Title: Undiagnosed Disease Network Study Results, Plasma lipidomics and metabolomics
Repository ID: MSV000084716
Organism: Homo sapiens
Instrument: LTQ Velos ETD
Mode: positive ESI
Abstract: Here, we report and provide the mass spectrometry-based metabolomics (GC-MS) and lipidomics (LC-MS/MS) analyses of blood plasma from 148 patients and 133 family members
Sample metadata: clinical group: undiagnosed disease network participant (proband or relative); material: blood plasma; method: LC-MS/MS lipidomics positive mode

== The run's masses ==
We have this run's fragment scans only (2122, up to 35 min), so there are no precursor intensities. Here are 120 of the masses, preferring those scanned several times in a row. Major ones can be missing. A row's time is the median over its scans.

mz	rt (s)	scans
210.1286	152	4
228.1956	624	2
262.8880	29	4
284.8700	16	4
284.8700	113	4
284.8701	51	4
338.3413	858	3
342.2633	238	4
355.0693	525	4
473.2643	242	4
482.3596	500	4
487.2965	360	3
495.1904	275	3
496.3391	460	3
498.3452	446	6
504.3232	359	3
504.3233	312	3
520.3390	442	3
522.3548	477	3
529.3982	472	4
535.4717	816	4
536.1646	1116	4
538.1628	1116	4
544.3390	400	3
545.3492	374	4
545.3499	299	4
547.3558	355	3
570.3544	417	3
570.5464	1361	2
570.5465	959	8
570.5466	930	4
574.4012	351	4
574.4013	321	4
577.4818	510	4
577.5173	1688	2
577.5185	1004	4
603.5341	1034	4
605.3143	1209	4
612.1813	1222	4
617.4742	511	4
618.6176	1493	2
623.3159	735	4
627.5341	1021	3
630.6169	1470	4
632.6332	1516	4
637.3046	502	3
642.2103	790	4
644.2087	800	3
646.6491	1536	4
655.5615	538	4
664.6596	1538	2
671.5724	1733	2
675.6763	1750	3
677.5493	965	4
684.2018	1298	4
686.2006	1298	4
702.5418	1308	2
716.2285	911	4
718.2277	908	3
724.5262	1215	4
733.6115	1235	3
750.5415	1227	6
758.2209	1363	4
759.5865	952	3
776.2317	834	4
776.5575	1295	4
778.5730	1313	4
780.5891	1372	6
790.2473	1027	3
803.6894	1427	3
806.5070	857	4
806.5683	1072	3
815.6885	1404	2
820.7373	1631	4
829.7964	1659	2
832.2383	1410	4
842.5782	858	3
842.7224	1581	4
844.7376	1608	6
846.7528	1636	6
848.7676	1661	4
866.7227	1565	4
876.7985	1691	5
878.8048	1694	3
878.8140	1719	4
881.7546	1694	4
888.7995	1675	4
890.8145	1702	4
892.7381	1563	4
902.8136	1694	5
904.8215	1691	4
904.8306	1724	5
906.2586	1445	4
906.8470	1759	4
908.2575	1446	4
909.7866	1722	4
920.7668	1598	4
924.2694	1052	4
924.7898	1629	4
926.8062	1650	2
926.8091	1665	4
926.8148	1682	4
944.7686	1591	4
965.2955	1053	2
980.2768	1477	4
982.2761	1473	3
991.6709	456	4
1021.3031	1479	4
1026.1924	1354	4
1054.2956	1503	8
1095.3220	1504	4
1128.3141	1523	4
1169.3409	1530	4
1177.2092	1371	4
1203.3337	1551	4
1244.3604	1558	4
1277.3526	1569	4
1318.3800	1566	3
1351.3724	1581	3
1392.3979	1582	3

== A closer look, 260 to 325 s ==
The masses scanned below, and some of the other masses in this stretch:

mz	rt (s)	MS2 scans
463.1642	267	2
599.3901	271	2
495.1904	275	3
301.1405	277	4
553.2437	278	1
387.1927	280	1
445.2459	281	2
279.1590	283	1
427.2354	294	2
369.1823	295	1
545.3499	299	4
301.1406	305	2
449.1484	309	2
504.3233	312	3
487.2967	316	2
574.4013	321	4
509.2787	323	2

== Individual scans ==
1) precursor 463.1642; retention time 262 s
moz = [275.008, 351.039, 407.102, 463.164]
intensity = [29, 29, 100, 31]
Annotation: Losses from the precursor: C4H8 to 407.102. Candidate ion formulas, none certain: C20H33O8P2+ 0.32. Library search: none.

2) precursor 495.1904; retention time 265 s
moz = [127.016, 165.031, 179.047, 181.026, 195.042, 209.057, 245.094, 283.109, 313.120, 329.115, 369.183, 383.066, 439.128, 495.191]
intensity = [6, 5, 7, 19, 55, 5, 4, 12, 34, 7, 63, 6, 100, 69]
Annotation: Losses from the precursor: C4H8 to 439.128. Candidate ion formulas, none certain: C21H37O9P2+ 0.84. Top candidate: [M+H]+ of C21H36O9P2. If C21H37O9P2+: fragment formulas: 439.128 C17H29O9P2+, 383.066 C13H21O9P2+, 369.183 C19H30O5P+, 329.115 C15H22O6P+, 313.120 C15H22O5P+, 283.109 C14H20O4P+, 245.094 C11H18O4P+, 209.057 C7H14O5P+, 195.042 C6H12O5P+, 181.026 C5H10O5P+, 179.047 C6H12O4P+, 165.031 C5H10O4P+, 127.016 C2H8O4P+. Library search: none.

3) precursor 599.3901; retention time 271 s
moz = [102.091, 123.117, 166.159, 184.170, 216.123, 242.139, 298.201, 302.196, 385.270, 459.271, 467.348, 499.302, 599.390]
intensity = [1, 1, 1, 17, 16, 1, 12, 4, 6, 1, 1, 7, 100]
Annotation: Low-mass fragments fit 123.117 C9H15+, 102.091 C5H12NO+. Candidate ion formulas, none certain: C31H55N2O9+ 0.38. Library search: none.

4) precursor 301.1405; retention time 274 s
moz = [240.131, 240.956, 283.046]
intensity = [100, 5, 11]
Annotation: Ion formula C16H22NaO4+; adduct and structure open. Another ion of the same compound would help confirm this. Some main peaks are unassigned, so the spectrum may be mixed.

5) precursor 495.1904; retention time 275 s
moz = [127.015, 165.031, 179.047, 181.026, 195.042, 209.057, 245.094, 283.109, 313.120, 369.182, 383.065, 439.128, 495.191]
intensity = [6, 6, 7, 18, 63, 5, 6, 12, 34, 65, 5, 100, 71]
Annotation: Losses from the precursor: C4H8 to 439.128. Candidate ion formulas, none certain: C21H37O9P2+ 0.84. Top candidate: [M+H]+ of C21H36O9P2. If C21H37O9P2+: assigned ions: 439.128 C17H29O9P2+, 383.065 C13H21O9P2+, 369.182 C19H30O5P+, 313.120 C15H22O5P+, 283.109 C14H20O4P+, 245.094 C11H18O4P+, 209.057 C7H14O5P+, 195.042 C6H12O5P+, 181.026 C5H10O5P+, 179.047 C6H12O4P+, 165.031 C5H10O4P+, 127.015 C2H8O4P+. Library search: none.

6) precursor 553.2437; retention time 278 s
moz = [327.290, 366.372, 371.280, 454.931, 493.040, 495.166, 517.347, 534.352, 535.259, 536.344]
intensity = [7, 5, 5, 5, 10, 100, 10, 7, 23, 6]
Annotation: Tentative composition C32H33N4O5+. Confidence 0.58.
Peaks:
- m/z 495.166 C28H23N4O5+ (loss of C4H10)

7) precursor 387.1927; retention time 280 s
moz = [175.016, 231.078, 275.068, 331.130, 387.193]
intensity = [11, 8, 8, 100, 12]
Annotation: Tentative composition C22H23N6O+. Possibly formed in the source. Confidence 0.72.
Peaks:
- m/z 331.130 C18H15N6O+ (loss of C4H8)
- m/z 387.193 C22H23N6O+ precursor

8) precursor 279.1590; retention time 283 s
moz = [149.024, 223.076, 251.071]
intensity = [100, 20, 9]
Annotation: C16H23O4+; most likely C16H22O4 as [M+H]+. No structure assigned. Confidence 0.75. Likely class: Benzene and substituted derivatives.
Peaks:
- m/z 149.024 C8H5O3+
Possible structures for C16H22O4 [M+H]+ (probability):
- Diisobutyl phthalate, CC(C)COC(=O)c1ccccc1C(=O)OCC(C)C 29%
- Dibutyl phthalate, CCCCOC(=O)c1ccccc1C(=O)OCCCC 5%
- MEHP, CCCCC(CC)COC(=O)c1ccccc1C(=O)O 3%
- other 63%

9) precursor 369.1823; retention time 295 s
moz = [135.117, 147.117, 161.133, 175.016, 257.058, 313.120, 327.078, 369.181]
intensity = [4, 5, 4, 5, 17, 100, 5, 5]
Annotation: Losses from the precursor: C4H8 to 313.120. Candidate ion formulas, none certain: C19H30O5P+ 0.44. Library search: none.

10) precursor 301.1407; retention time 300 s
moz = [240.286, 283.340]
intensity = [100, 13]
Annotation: Ion formula C16H22NaO4+; adduct and structure open. Another ion of the same compound would help confirm this. Some main peaks are unassigned, so the spectrum may be mixed.

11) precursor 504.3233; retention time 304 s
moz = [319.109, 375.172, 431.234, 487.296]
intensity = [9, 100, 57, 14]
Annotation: Tentative composition C29H47NO4P+. Confidence 0.59.
Peaks:
- m/z 319.109 C17H20O4P+
- m/z 375.172 C21H28O4P+
- m/z 431.234 C25H36O4P+ (loss of C4H11N)
- m/z 487.296 C29H44O4P+ (loss of NH3)
Possible structures for C29H43O4P [M+NH4]+ (probability):
- CC(C)(C)c1cc2c(c(C(C)(C)C)c1)OP(=O)(O)Oc1c(cc(C(C)(C)C)cc1C(C)(C)C)C2 47%
- other 53%

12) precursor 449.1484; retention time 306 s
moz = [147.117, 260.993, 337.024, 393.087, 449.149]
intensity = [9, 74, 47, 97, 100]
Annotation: Losses from the precursor: C4H8 to 393.087. Candidate ion formulas, none certain: C20H25N4O6S+ 0.60; C19H31O8P2+ 0.32. Top candidate: [M+H]+ of C20H24N4O6S. If C20H25N4O6S+: assigned ions: 393.087 C16H17N4O6S+, 337.024 C12H9N4O6S+, 260.993 C6H5N4O6S+, 147.117 C11H15+. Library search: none.

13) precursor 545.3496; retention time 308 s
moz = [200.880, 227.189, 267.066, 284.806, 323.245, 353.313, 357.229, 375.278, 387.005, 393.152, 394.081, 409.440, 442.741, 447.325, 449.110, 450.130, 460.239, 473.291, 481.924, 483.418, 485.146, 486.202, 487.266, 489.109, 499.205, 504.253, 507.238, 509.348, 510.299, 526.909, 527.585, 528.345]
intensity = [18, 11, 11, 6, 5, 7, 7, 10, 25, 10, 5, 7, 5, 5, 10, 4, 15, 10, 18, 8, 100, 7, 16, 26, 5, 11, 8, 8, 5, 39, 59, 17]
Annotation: Tentative composition C31H50N2O4P+. Another ion of the same compound would help confirm this. Some main peaks are unassigned, so the spectrum may be mixed.

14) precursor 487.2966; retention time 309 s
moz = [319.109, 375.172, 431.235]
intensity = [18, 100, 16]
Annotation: [M+H]+ of C29H43O4P; best candidate, uncertain: CC(C)(C)c1cc2c(c(C(C)(C)C)c1)OP(=O)(O)Oc1c(cc(C(C)(C)C)cc1C(C)(C)C)C2. Confidence 0.53. Likely class: Organic phosphoric acids and derivatives.
Peaks:
- m/z 319.109 C17H20O4P+
- m/z 375.172 C21H28O4P+
- m/z 431.235 C25H36O4P+ (loss of C4H8)
Possible structures for C29H43O4P [M+H]+ (probability):
- CC(C)(C)c1cc2c(c(C(C)(C)C)c1)OP(=O)(O)Oc1c(cc(C(C)(C)C)cc1C(C)(C)C)C2 53%
- CC(C)(C)c1ccc2c(C(C)(C)C)c1Cc1c(C(C)(C)C)ccc(c1C(C)(C)C)OP(=O)(O)O2 4%
- COP1(=O)Oc2c(cc(C(C)(C)C)cc2C(C)(C)C)-c2cc(C(C)(C)C)cc(C(C)(C)C)c2O1 4%
- CC(C)(C)c1cc2c(c(C(C)(C)C)c1)Cc1c(cc(C(C)(C)C)cc1C(C)(C)C)OP(=O)(O)O2 4%
- other 35%

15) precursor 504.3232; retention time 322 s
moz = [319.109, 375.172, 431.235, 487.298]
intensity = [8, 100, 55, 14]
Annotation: This mass peaks at the same time as that of scan 14, and the two masses fit one molecule, C29H43O4P, as [M+H]+ there and [M+NH4]+ here. That would make the ion C29H47NO4P+.
Peaks:
- m/z 319.109 C17H20O4P+
- m/z 375.172 C21H28O4P+
- m/z 431.235 C25H36O4P+ (loss of C4H11N)
- m/z 487.298 C29H44O4P+ (loss of NH3)
Possible structures for C29H43O4P [M+NH4]+ (probability):
- CC(C)(C)c1cc2c(c(C(C)(C)C)c1)OP(=O)(O)Oc1c(cc(C(C)(C)C)cc1C(C)(C)C)C2 47%
- other 53%

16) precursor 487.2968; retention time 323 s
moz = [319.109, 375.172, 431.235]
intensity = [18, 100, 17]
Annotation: [M+H]+ of C29H43O4P; best candidate, uncertain: CC(C)(C)c1cc2c(c(C(C)(C)C)c1)OP(=O)(O)Oc1c(cc(C(C)(C)C)cc1C(C)(C)C)C2. Confidence 0.54.
Peaks:
- m/z 319.109 C17H20O4P+
- m/z 375.172 C21H28O4P+
- m/z 431.235 C25H36O4P+ (loss of C4H8)
Possible structures for C29H43O4P [M+H]+ (probability):
- CC(C)(C)c1cc2c(c(C(C)(C)C)c1)OP(=O)(O)Oc1c(cc(C(C)(C)C)cc1C(C)(C)C)C2 54%
- CC(C)(C)c1ccc2c(C(C)(C)C)c1Cc1c(C(C)(C)C)ccc(c1C(C)(C)C)OP(=O)(O)O2 4%
- COP1(=O)Oc2c(cc(C(C)(C)C)cc2C(C)(C)C)-c2cc(C(C)(C)C)cc(C(C)(C)C)c2O1 4%
- CC(C)(C)c1cc2c(c(C(C)(C)C)c1)Cc1c(cc(C(C)(C)C)cc1C(C)(C)C)OP(=O)(O)O2 4%
- other 34%

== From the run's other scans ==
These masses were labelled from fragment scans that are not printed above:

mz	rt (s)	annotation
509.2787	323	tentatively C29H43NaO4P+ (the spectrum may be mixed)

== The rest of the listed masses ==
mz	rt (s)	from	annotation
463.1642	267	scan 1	unlabelled
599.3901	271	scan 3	unlabelled
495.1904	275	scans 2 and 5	unlabelled
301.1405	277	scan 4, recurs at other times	probably C16H22NaO4+ (the spectrum may be mixed) (perhaps background, or a peak's tail)
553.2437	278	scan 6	tentatively C32H33N4O5+
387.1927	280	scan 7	tentatively C22H23N6O+
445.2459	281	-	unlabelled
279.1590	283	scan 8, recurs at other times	probably C16H22O4 [M+H]+ (perhaps background, or a peak's tail)
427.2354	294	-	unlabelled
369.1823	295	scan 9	unlabelled
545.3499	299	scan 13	tentatively C31H50N2O4P+ (the spectrum may be mixed)
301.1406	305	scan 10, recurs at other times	probably C16H22NaO4+ (the spectrum may be mixed) (perhaps background, or a peak's tail)
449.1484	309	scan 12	unlabelled
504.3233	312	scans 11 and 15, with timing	probably [M+NH4]+ of the molecule that gives 487.2967 (C29H43O4P), usually a lab contaminant
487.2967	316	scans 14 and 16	tentatively CC(C)(C)c1cc2c(c(C(C)(C)C)c1)OP(=O)(O)Oc1c(cc(C(C)(C)C)cc1C(C)(C)C)C2, C29H43O4P [M+H]+, usually a lab contaminant
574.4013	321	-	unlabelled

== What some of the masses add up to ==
- At 316 s, 2 masses probably come from one molecule, tentatively CC(C)(C)c1cc2c(c(C(C)(C)C)c1)OP(=O)(O)Oc1c(cc(C(C)(C)C)cc1C(C)(C)C)C2 (C29H43O4P), usually a lab contaminant: 487.2967 [M+H]+ and 504.3233 [M+NH4]+.